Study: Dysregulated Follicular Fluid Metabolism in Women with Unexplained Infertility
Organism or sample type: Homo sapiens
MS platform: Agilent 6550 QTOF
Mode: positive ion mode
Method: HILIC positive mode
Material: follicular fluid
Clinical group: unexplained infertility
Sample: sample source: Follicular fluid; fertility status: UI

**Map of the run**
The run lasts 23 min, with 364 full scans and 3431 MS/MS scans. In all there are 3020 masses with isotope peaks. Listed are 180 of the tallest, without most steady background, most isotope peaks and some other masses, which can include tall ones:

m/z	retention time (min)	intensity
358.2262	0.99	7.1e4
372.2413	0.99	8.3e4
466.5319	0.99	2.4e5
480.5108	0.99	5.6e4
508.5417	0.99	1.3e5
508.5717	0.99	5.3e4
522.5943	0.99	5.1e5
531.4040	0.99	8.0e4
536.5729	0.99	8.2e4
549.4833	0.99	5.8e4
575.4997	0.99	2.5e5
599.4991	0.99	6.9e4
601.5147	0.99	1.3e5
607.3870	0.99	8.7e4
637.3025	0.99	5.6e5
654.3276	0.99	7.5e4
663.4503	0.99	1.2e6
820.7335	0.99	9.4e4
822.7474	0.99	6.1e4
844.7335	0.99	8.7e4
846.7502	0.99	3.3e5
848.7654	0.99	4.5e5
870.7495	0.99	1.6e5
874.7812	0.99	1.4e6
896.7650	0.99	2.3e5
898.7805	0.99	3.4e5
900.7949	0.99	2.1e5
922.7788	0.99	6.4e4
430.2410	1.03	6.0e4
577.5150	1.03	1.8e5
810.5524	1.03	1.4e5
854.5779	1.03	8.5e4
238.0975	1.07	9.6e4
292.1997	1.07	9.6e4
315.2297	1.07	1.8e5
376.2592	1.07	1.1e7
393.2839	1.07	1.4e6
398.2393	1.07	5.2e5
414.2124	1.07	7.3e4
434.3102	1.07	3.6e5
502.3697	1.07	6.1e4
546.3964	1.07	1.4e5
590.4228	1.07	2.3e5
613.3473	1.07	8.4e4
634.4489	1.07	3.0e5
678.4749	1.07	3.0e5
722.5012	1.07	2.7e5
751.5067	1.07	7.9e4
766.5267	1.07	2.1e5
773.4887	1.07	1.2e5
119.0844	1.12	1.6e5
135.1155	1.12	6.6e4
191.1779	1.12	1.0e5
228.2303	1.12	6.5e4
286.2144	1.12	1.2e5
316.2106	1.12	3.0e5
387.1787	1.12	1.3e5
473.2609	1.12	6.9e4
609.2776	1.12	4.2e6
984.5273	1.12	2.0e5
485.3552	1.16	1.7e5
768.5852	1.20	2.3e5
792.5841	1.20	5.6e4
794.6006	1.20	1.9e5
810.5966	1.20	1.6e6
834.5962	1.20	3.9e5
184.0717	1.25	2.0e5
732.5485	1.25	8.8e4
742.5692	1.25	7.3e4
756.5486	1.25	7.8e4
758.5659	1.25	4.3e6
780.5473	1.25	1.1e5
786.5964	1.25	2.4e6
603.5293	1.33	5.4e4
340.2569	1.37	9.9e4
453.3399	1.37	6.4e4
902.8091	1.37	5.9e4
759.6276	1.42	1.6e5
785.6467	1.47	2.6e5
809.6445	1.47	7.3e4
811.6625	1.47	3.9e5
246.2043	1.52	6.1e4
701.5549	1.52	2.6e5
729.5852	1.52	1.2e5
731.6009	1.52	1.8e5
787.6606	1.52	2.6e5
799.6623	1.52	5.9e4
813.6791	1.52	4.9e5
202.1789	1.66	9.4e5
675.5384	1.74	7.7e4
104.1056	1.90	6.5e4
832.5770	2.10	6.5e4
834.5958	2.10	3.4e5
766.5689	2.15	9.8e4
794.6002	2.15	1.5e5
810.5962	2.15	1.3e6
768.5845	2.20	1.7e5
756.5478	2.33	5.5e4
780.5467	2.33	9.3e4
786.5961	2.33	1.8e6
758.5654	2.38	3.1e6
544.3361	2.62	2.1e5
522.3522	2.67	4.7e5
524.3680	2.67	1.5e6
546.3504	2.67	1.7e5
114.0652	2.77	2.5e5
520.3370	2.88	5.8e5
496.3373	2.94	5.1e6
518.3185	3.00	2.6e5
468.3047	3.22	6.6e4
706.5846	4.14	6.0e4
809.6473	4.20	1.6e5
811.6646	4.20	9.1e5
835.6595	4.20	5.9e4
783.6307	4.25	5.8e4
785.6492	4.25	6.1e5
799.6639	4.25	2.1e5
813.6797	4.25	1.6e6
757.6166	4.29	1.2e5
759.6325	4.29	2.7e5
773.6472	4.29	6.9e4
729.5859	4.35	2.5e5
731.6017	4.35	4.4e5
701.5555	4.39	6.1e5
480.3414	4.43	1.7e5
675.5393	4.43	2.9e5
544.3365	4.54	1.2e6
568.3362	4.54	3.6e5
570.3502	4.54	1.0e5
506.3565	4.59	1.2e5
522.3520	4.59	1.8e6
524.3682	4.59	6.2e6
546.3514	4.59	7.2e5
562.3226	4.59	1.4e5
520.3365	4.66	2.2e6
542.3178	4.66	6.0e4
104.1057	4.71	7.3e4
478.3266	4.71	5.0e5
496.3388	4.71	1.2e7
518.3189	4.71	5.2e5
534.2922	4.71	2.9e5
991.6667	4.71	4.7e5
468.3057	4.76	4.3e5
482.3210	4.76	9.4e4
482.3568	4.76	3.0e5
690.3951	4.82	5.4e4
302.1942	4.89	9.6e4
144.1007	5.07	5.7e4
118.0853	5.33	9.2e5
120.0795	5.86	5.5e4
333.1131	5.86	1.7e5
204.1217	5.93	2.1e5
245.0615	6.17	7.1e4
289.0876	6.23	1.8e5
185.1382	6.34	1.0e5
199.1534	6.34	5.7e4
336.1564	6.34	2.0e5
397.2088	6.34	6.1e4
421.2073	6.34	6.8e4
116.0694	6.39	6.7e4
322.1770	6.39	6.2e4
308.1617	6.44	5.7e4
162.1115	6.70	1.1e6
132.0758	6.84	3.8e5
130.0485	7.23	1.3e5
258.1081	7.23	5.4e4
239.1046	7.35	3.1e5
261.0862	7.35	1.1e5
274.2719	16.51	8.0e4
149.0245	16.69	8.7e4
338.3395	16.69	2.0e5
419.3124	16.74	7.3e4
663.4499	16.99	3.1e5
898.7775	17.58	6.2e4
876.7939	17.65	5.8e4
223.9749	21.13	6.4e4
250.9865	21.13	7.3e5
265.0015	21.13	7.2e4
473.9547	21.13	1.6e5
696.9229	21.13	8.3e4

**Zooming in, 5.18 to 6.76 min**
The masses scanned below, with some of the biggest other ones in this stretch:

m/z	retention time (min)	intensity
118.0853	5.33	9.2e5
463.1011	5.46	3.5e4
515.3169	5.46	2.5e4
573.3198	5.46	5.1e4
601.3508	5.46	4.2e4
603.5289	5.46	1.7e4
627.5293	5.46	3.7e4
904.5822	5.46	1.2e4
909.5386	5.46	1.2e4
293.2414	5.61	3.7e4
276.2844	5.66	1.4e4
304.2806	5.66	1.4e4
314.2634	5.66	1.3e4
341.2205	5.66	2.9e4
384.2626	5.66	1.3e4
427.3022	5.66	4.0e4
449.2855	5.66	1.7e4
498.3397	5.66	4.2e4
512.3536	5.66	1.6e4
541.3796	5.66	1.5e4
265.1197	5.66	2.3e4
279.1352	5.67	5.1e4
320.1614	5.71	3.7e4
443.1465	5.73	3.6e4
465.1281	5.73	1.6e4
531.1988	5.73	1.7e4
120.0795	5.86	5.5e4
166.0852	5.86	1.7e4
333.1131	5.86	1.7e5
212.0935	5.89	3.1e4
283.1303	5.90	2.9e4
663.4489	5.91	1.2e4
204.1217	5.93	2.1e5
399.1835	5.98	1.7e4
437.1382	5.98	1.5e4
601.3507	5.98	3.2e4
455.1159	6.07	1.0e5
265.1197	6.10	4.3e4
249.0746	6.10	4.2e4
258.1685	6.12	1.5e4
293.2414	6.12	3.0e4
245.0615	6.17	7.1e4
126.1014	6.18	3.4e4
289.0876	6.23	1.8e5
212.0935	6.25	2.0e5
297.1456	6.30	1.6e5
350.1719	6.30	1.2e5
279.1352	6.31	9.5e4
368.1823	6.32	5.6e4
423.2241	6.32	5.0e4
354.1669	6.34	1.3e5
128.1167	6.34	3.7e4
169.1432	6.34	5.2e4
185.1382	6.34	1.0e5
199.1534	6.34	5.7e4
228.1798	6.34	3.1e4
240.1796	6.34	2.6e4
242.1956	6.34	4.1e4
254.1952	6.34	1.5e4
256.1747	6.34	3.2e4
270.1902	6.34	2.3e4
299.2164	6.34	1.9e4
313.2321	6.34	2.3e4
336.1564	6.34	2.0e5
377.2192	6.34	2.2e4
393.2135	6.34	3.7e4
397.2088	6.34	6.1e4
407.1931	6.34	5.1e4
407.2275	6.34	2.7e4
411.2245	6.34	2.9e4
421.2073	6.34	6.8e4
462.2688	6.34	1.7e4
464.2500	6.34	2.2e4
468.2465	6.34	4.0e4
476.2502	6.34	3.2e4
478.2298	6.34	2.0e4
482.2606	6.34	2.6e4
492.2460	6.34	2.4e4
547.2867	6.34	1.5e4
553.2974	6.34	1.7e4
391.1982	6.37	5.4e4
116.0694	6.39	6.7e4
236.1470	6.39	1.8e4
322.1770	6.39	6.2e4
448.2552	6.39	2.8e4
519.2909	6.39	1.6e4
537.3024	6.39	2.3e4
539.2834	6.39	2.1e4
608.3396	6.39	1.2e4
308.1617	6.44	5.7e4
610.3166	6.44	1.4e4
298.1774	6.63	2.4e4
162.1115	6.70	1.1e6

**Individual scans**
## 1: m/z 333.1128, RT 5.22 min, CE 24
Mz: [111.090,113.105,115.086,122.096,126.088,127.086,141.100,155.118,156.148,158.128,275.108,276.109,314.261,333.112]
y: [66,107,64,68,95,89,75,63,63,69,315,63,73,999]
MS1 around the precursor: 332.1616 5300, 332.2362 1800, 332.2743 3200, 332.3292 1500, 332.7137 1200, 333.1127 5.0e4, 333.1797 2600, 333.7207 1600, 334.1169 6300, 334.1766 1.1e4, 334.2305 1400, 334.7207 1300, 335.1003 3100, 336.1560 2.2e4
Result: By mass alone: 115.086 C5H11N2O+.

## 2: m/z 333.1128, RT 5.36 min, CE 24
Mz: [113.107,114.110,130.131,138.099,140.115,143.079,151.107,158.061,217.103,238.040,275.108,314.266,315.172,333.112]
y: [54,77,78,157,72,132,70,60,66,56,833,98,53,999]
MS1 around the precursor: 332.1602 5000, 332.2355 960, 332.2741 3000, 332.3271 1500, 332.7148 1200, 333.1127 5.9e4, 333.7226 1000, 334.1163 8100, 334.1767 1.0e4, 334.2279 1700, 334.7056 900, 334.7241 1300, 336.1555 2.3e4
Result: By mass alone: 113.107 C6H13N2+. Candidate ion formulas, none certain: C10H17N6O7+, score 0.12.

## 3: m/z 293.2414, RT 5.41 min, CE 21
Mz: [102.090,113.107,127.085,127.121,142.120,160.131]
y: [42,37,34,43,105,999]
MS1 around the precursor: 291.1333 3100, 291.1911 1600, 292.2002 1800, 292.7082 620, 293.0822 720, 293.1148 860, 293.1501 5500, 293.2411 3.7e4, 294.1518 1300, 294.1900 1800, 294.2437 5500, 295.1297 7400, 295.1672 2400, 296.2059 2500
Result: [M+H]+ of C14H32N2O4; best candidate, uncertain: Edetol, CC(O)CN(CCN(CC(C)O)CC(C)O)CC(C)O. Confidence 0.51.
Ranked candidates for C14H32N2O4 [M+H]+:
- 0.51 Edetol, CC(O)CN(CCN(CC(C)O)CC(C)O)CC(C)O
- 0.49 none of these
Peak formulas, by exact mass:
- 160.131 C8H18NO2+
- 142.120 C8H16NO+
- 127.121 C7H15N2+
- 102.090 C5H12NO+

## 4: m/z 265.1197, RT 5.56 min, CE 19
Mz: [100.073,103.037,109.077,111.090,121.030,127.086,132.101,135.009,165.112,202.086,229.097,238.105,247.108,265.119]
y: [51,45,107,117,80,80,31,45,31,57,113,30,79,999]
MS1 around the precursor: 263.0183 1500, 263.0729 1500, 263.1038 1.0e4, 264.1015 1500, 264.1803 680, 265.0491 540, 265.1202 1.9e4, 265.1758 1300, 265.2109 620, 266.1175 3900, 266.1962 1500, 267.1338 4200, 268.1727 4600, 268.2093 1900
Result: Neutral losses: H2O to 247.108. By mass alone: 132.101 C6H14NO2+, 111.090 C6H11N2+.

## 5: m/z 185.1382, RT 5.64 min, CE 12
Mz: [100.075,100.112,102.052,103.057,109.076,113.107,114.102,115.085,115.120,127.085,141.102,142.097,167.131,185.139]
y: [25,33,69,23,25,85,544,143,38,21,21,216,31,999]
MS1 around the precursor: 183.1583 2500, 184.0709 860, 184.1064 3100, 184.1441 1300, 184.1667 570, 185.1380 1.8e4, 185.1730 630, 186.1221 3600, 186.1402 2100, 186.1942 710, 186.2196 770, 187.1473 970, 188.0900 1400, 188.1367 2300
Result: Ion formula probably C8H17N4O+. Confidence 0.54.
Peak formulas, by exact mass:
- 185.139 C8H17N4O+ precursor
- 142.097 C6H12N3O+ (C2H5N lost)
- 115.085 C5H11N2O+ (C3H6N2 lost)
- 114.102 C5H12N3+ (C3H5NO lost)
- 113.107 C6H13N2+ (C2H4N2O lost)
- 100.112 C6H14N+ (C2H3N3O lost)
- 100.075 C5H10NO+ (C3H7N3 lost)

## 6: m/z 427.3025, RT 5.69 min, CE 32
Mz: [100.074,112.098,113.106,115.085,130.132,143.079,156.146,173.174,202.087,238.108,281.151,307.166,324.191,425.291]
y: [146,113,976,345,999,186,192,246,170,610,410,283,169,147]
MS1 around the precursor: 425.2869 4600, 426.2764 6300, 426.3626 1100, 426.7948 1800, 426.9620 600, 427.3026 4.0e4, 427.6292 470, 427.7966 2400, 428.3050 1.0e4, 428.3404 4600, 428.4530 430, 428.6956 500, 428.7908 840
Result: By mass alone: 173.174 C8H21N4+, 113.106 C6H13N2+, 100.074 C5H10NO+.

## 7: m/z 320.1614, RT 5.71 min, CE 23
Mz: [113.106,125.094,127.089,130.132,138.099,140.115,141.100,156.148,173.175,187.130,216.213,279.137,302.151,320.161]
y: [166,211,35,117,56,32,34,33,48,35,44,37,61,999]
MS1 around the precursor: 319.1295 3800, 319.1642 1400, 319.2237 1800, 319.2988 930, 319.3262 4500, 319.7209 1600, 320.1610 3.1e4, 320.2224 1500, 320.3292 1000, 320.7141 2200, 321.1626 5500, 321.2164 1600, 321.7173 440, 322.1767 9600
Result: Neutral losses: H2O to 302.151. By mass alone: 156.148 C8H18N3+, 113.106 C6H13N2+.

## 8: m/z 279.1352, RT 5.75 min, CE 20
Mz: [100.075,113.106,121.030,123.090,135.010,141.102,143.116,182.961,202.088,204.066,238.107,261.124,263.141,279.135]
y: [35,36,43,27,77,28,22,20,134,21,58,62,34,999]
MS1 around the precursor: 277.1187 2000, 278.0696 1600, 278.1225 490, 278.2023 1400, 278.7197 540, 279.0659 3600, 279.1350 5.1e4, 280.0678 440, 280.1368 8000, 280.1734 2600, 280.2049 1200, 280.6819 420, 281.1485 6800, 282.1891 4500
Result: Neutral losses: H2O to 261.124. By mass alone: 143.116 C7H15N2O+, 113.106 C6H13N2+.

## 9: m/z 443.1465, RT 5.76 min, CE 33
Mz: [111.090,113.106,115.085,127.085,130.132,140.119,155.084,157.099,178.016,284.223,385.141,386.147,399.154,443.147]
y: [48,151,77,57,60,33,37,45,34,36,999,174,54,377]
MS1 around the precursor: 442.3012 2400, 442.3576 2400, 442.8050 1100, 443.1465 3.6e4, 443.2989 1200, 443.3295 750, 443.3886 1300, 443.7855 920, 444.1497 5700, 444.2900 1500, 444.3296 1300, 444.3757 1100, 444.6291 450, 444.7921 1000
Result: By mass alone: 130.132 C6H16N3+, 127.085 C6H11N2O+, 113.106 C6H13N2+.

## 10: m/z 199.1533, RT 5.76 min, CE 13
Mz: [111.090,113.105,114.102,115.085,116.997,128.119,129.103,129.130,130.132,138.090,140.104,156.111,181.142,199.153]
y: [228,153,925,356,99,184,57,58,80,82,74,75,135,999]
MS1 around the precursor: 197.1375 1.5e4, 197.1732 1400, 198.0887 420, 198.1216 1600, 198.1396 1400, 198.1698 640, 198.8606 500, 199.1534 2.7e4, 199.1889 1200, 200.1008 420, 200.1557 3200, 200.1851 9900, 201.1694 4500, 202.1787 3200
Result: Neutral losses: H2O to 181.142. By mass alone: 156.111 C7H14N3O+, 138.090 C8H12NO+, 114.102 C5H12N3+, 111.090 C6H11N2+.

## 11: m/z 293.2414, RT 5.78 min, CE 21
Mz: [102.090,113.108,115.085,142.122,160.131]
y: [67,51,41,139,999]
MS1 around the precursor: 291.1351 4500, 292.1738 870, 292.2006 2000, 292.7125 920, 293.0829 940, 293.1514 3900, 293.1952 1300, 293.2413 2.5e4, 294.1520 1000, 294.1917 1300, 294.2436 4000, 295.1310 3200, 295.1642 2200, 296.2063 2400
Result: [M+H]+ of C14H32N2O4; best candidate, uncertain: Edetol, CC(O)CN(CCN(CC(C)O)CC(C)O)CC(C)O. Confidence 0.52. Likely class: Organonitrogen compounds.
Ranked candidates for C14H32N2O4 [M+H]+:
- 0.52 Edetol, CC(O)CN(CCN(CC(C)O)CC(C)O)CC(C)O
- 0.48 none of these
Peak formulas, by exact mass:
- 160.131 C8H18NO2+
- 142.122 C8H16NO+
- 115.085 C5H11N2O+
- 102.090 C5H12NO+

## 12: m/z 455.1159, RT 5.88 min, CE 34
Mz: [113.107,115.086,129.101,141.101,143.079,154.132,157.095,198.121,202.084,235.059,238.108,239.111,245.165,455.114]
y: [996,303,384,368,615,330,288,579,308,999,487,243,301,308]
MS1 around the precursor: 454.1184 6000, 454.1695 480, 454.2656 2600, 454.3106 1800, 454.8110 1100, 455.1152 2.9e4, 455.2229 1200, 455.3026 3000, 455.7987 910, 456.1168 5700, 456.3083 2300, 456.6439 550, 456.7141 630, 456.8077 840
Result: By mass alone: 141.101 C7H13N2O+, 129.101 C6H13N2O+.

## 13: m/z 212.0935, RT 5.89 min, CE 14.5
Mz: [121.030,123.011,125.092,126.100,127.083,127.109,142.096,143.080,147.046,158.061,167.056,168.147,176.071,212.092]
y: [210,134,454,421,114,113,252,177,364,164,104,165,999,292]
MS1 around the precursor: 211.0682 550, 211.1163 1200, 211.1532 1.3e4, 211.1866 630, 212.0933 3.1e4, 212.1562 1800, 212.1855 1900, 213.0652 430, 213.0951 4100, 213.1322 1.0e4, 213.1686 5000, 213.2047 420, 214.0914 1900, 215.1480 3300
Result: Neutral losses: 2 H2O to 176.071, 3 H2O to 158.061, C3H9NO2 to 121.030.

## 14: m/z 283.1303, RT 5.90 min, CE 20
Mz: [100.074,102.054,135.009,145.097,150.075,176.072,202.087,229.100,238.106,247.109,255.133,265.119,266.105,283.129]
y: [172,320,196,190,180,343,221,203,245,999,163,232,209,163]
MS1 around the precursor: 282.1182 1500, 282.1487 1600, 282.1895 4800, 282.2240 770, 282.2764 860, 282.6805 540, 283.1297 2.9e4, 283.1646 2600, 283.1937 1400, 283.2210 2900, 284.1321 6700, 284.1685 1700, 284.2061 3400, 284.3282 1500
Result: Likely formula C10H22N2O5S ([M+H]+, ion C10H23N2O5S+). Confidence 0.72.
Peak formulas, by exact mass:
- 283.129 C10H23N2O5S+ precursor
- 265.119 C10H21N2O4S+ (H2O lost)
- 247.109 C10H19N2O3S+ (2 H2O lost)
- 202.087 C9H16NO2S+
- 176.072 C7H14NO2S+
- 150.075 C5H12NO4+
- 135.009 C4H7O3S+
- 102.054 C4H8NO2+
- 100.074 C5H10NO+

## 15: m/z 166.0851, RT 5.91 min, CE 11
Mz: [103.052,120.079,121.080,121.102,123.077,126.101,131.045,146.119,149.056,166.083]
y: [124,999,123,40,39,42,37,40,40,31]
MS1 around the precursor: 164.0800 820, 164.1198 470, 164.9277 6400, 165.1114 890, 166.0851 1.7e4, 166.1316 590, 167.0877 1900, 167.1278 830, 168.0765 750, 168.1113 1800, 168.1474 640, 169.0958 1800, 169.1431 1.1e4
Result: Likely formula C9H11NO2 ([M+H]+, ion C9H12NO2+). Confidence 0.93.
Ranked candidates:
- 0.13 Cinnamic acid, O=C(O)C=Cc1ccccc1 as [M+NH4]+
- 0.06 Phenylalanine, NC(Cc1ccccc1)C(=O)O as [M+H]+
- 0.81 none of these
Peak formulas, by exact mass:
- 166.083 C9H12NO2+ precursor
- 120.079 C8H10N+ (CH2O2 lost)
- 103.052 C8H7+ (CH5NO2 lost)

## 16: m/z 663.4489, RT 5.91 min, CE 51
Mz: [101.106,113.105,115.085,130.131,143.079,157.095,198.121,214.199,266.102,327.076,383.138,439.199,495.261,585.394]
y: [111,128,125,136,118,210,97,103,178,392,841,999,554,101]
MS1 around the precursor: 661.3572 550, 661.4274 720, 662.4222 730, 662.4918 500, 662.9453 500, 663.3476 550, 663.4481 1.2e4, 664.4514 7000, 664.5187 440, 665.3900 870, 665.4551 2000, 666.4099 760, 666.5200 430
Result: Composition C42H64O4P+; not identified further.

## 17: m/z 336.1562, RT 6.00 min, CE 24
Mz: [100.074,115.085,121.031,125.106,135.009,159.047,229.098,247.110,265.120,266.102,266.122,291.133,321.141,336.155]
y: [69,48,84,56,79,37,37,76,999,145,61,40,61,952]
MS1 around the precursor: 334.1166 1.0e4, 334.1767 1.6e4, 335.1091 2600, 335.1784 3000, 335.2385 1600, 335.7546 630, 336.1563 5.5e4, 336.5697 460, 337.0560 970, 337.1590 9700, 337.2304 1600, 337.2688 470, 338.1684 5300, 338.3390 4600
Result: By mass alone: 125.106 C7H13N2+. Candidate ion formulas, none certain: C13H26N3O5S+, score 0.17.

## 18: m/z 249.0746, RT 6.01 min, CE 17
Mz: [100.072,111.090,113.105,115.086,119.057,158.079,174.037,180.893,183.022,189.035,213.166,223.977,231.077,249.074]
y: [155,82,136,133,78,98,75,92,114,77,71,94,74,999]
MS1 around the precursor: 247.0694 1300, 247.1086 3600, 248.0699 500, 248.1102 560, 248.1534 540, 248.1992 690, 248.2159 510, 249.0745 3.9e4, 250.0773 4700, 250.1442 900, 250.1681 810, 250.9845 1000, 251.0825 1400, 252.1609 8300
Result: By mass alone: 158.079 C7H12NO3+, 115.086 C5H11N2O+, 111.090 C6H11N2+.

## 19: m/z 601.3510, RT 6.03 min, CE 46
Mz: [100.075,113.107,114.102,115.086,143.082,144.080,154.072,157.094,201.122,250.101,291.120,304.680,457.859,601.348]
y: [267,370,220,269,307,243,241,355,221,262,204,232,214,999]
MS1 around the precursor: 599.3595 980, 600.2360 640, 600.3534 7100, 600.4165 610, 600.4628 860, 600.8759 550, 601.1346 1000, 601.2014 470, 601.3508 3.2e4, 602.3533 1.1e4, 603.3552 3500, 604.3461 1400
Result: By mass alone: 144.080 C10H10N+, 115.086 C5H11N2O+, 114.102 C5H12N3+.

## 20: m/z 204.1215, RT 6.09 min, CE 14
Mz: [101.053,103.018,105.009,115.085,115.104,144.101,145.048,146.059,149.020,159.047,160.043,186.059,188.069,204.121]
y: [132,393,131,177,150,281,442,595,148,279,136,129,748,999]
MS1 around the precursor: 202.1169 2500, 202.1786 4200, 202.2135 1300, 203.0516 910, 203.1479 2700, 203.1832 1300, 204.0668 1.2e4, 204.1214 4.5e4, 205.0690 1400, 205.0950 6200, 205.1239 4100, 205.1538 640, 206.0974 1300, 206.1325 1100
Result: Ion formula probably C9H18NO4+. Much of the strong signal is not assigned to this ion.

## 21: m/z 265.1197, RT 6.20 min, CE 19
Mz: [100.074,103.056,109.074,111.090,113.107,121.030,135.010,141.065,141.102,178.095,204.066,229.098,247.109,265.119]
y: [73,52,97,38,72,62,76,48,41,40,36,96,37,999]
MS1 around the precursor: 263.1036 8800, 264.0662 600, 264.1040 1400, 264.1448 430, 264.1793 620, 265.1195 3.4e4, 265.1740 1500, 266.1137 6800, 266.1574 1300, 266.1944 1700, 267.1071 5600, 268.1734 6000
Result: Ion formula probably C10H21N2O4S+. Another ion of the same compound would help confirm this. Confidence 0.86.
Peak formulas, by exact mass:
- 265.119 C10H21N2O4S+ precursor
- 247.109 C10H19N2O3S+ (H2O lost)
- 229.098 C10H17N2O2S+ (2 H2O lost)
- 141.065 C6H9N2O2+
- 135.010 C4H7O3S+
- 121.030 C4H9O2S+
- 113.107 C6H13N2+
- 111.090 C6H11N2+
- 109.074 C6H9N2+
- 100.074 C5H10NO+

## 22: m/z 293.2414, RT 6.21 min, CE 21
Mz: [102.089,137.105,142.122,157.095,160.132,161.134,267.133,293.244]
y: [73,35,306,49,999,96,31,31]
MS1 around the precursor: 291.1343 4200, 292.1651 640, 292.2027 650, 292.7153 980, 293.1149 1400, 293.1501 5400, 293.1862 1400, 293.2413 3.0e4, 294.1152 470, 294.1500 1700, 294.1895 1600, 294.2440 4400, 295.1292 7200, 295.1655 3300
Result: [M+H]+ of C14H32N2O4; best candidate, uncertain: Edetol, CC(O)CN(CCN(CC(C)O)CC(C)O)CC(C)O. This spectrum alone may not be enough to confirm it. Confidence 0.55.
Ranked candidates for C14H32N2O4 [M+H]+:
- 0.55 Edetol, CC(O)CN(CCN(CC(C)O)CC(C)O)CC(C)O
- 0.45 none of these
Peak formulas, by exact mass:
- 293.244 C14H33N2O4+ precursor
- 160.132 C8H18NO2+
- 157.095 C7H13N2O2+
- 142.122 C8H16NO+

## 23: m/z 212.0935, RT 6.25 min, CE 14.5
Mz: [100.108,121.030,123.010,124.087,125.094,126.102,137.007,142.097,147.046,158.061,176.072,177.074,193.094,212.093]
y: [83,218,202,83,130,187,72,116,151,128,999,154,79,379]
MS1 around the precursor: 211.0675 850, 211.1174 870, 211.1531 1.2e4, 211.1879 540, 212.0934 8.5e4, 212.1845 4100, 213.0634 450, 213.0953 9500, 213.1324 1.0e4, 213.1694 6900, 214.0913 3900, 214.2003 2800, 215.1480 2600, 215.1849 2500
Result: Neutral losses: 2 H2O to 176.072, 3 H2O to 158.061, C3H9NO2 to 121.030. By mass alone: 126.102 C6H12N3+.

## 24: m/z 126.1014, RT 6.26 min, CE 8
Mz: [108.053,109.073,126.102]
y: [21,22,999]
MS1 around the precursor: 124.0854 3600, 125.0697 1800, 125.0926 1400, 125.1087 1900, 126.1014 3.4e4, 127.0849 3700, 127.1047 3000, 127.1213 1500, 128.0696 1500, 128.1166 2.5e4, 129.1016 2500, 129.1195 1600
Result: Composition C6H12N3+; not identified further. A better scan would help confirm this.

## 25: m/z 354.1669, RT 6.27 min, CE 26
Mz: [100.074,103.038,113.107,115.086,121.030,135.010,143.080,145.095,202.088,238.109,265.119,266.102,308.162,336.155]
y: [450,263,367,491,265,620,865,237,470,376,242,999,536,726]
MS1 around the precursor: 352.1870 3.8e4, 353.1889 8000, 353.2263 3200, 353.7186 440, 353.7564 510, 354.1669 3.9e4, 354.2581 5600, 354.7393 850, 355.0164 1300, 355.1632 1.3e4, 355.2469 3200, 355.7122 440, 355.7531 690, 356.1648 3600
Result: Neutral losses: H2O to 336.155, CH2O2 to 308.162. By mass alone: 143.080 C6H11N2O2+, 115.086 C5H11N2O+, 103.038 C4H7O3+.

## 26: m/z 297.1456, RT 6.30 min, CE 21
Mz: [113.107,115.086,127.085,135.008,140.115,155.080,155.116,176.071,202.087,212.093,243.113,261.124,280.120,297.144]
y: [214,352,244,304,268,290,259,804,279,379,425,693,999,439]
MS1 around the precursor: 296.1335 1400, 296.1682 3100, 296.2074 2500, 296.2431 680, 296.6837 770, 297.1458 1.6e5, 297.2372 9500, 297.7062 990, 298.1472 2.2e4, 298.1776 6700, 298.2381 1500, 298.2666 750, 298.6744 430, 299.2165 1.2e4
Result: Neutral losses: 2 H2O to 261.124, 3 H2O to 243.113. By mass alone: 127.085 C6H11N2O+, 115.086 C5H11N2O+, 113.107 C6H13N2+.

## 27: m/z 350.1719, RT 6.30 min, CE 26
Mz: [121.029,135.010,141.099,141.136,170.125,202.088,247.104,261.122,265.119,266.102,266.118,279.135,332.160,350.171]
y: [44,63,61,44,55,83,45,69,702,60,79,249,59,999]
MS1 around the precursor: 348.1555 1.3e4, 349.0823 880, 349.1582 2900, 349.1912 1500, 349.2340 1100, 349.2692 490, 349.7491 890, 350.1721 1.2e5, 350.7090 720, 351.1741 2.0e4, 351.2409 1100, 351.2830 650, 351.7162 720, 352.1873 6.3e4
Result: Probably not a sample metabolite as such: iron adduct ion, FeC15H34O5+. Confidence 0.57.

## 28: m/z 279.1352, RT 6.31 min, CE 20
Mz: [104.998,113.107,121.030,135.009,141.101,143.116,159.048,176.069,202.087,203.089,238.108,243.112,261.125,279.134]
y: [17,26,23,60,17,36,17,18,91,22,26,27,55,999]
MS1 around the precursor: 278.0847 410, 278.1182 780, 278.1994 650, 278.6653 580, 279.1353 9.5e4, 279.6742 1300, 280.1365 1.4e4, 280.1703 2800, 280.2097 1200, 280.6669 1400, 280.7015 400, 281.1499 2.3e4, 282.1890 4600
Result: By mass alone: 113.107 C6H13N2+.

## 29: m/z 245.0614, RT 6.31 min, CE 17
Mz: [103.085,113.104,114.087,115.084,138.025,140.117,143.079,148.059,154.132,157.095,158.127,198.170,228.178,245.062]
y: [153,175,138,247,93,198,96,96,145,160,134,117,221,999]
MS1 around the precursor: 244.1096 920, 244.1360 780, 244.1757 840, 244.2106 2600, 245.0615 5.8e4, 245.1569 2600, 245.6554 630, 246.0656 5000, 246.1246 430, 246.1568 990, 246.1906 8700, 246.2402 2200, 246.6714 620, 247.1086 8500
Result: No annotation.

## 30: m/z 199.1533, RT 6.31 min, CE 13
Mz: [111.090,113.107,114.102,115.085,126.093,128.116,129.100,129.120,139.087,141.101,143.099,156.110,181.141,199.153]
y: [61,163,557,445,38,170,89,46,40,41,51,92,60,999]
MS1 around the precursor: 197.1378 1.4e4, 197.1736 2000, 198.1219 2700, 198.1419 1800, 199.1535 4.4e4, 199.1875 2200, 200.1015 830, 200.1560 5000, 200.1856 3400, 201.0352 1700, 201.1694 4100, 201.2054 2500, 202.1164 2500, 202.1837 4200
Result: By mass alone: 141.101 C7H13N2O+, 115.085 C5H11N2O+, 114.102 C5H12N3+.

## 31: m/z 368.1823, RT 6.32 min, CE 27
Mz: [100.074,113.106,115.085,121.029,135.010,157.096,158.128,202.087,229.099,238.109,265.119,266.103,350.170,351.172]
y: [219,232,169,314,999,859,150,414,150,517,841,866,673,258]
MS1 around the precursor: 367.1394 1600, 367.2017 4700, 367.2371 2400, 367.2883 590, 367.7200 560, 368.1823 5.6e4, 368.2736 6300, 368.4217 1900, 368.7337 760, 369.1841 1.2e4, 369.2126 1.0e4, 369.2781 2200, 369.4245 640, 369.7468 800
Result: Neutral losses: H2O to 350.170. By mass alone: 157.096 C7H13N2O2+, 115.085 C5H11N2O+. Candidate ion formulas, none certain: C14H30N3O6S+, score 0.13.

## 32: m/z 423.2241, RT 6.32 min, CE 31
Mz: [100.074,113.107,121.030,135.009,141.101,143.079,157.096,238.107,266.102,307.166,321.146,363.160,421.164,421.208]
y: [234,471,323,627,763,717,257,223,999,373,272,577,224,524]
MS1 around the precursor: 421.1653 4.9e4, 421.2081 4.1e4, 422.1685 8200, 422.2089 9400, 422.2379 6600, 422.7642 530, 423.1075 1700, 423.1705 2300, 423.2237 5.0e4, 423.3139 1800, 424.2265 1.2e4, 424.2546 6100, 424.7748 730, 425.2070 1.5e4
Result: By mass alone: 157.096 C7H13N2O2+, 141.101 C7H13N2O+.

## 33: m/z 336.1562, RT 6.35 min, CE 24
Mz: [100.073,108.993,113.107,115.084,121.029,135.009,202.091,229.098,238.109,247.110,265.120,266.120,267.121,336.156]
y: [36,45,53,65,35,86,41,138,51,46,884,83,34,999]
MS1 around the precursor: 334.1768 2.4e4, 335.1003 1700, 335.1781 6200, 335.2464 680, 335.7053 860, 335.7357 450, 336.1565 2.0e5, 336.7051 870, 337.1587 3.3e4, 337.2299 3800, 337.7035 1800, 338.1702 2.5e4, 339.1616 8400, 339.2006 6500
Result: By mass alone: 113.107 C6H13N2+. Candidate ion formulas, none certain: C15H23N5O2P+, score 0.09.

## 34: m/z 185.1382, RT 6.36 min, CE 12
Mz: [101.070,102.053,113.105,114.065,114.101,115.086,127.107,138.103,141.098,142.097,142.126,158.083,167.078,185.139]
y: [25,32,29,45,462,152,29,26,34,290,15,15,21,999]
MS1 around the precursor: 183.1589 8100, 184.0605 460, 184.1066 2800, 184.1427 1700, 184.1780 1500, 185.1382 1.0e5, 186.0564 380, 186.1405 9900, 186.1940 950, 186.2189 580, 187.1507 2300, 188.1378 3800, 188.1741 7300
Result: Ion formula probably C8H17N4O+. Another ion of the same compound would help confirm this. Confidence 0.78.
Peak formulas, by exact mass:
- 185.139 C8H17N4O+ precursor
- 142.097 C6H12N3O+ (C2H5N lost)
- 115.086 C5H11N2O+ (C3H6N2 lost)
- 114.101 C5H12N3+ (C3H5NO lost)
- 114.065 C4H8N3O+ (C4H9N lost)
- 101.070 C4H9N2O+ (C4H8N2 lost)

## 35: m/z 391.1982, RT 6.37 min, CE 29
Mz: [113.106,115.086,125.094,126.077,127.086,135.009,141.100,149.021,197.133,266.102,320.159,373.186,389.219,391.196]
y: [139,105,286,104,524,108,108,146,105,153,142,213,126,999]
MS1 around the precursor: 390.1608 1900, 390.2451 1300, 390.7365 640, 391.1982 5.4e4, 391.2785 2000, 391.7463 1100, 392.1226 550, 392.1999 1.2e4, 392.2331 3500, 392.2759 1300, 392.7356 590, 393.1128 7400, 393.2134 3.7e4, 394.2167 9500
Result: Neutral losses: H2O to 373.186. By mass alone: 127.086 C6H11N2O+, 115.086 C5H11N2O+, 113.106 C6H13N2+.

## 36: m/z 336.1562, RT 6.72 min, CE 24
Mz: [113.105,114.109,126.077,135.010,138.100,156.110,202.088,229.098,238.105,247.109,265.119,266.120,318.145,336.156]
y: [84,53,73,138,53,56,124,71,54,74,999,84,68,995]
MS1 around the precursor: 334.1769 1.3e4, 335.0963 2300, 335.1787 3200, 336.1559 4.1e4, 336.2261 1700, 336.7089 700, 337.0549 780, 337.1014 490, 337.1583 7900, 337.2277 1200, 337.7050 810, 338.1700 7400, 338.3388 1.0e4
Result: Candidate ion formulas, none certain: C13H26N3O5S+, score 0.67. The first would be C13H25N3O5S as [M+H]+. If C13H26N3O5S+: peaks explained: 318.145 C13H24N3O4S+, 265.119 C10H21N2O4S+, 247.109 C10H19N2O3S+, 238.105 C12H16NO4+, 229.098 C10H17N2O2S+, 202.088 C9H16NO2S+, 135.010 C4H7O3S+.

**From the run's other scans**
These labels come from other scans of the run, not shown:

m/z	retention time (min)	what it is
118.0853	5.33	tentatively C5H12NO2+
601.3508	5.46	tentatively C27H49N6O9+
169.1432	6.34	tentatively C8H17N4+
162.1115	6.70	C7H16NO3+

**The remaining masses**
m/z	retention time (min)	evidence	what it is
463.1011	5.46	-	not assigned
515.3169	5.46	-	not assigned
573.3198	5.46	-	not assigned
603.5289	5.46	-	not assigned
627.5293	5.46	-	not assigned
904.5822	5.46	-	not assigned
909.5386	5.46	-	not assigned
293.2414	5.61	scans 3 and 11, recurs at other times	tentatively Edetol, C14H32N2O4 [M+H]+, usually a lab contaminant (perhaps background, or a peak's tail)
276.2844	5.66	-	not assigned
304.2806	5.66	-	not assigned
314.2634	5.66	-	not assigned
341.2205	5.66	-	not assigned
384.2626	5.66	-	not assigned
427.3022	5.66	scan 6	not assigned
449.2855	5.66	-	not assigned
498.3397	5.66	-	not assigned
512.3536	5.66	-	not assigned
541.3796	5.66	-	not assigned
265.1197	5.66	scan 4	not assigned
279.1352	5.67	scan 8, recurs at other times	not assigned (perhaps background, or a peak's tail)
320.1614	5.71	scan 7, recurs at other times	not assigned (perhaps background, or a peak's tail)
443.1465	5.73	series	probably a PEG-type polymer or detergent, one of a series 44.026 Da apart in neutral mass
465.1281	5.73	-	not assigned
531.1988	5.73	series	probably a PEG-type polymer or detergent, one of a series 44.026 Da apart in neutral mass
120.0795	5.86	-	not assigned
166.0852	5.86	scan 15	probably C9H11NO2 [M+H]+
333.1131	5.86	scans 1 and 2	not assigned
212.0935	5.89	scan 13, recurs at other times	not assigned (perhaps background, or a peak's tail)
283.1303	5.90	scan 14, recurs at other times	probably C10H22N2O5S [M+H]+ (perhaps background, or a peak's tail)
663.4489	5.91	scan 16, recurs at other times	probably C42H64O4P+ (perhaps background, or a peak's tail)
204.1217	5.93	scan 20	tentatively C9H18NO4+ (the spectrum may be mixed)
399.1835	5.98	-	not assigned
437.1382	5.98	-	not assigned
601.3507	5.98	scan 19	not assigned
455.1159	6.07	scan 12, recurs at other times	not assigned (perhaps background, or a peak's tail)
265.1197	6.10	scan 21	tentatively C10H21N2O4S+
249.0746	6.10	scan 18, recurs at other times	not assigned (perhaps background, or a peak's tail)
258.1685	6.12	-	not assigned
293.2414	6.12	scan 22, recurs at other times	tentatively Edetol, C14H32N2O4 [M+H]+, usually a lab contaminant (perhaps background, or a peak's tail)
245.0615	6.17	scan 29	not assigned
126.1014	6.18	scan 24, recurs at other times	probably C6H12N3+ (perhaps background, or a peak's tail)
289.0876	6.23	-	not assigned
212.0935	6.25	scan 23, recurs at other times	not assigned (perhaps background, or a peak's tail)
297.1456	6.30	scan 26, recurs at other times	not assigned (perhaps background, or a peak's tail)
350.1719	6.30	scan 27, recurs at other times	probably an iron adduct ion (perhaps background, or a peak's tail)
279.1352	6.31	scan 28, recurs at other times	not assigned (perhaps background, or a peak's tail)
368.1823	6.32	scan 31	not assigned
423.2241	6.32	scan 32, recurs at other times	not assigned (perhaps background, or a peak's tail)
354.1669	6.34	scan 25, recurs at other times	not assigned (perhaps background, or a peak's tail)
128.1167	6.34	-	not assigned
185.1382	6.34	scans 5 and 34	tentatively C8H17N4O+
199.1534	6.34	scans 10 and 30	not assigned
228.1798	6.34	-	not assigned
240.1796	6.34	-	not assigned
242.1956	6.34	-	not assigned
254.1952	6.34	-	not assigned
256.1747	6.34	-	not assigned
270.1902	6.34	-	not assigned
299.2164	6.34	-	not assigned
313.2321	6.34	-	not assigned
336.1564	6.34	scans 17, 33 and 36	not assigned
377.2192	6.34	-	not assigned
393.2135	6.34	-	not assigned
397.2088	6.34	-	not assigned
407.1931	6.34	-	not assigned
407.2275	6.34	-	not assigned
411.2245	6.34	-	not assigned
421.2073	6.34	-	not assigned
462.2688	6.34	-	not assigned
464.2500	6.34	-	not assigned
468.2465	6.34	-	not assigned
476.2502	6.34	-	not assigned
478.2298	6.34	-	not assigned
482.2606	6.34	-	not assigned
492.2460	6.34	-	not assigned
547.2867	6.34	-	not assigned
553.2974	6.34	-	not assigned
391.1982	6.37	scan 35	not assigned
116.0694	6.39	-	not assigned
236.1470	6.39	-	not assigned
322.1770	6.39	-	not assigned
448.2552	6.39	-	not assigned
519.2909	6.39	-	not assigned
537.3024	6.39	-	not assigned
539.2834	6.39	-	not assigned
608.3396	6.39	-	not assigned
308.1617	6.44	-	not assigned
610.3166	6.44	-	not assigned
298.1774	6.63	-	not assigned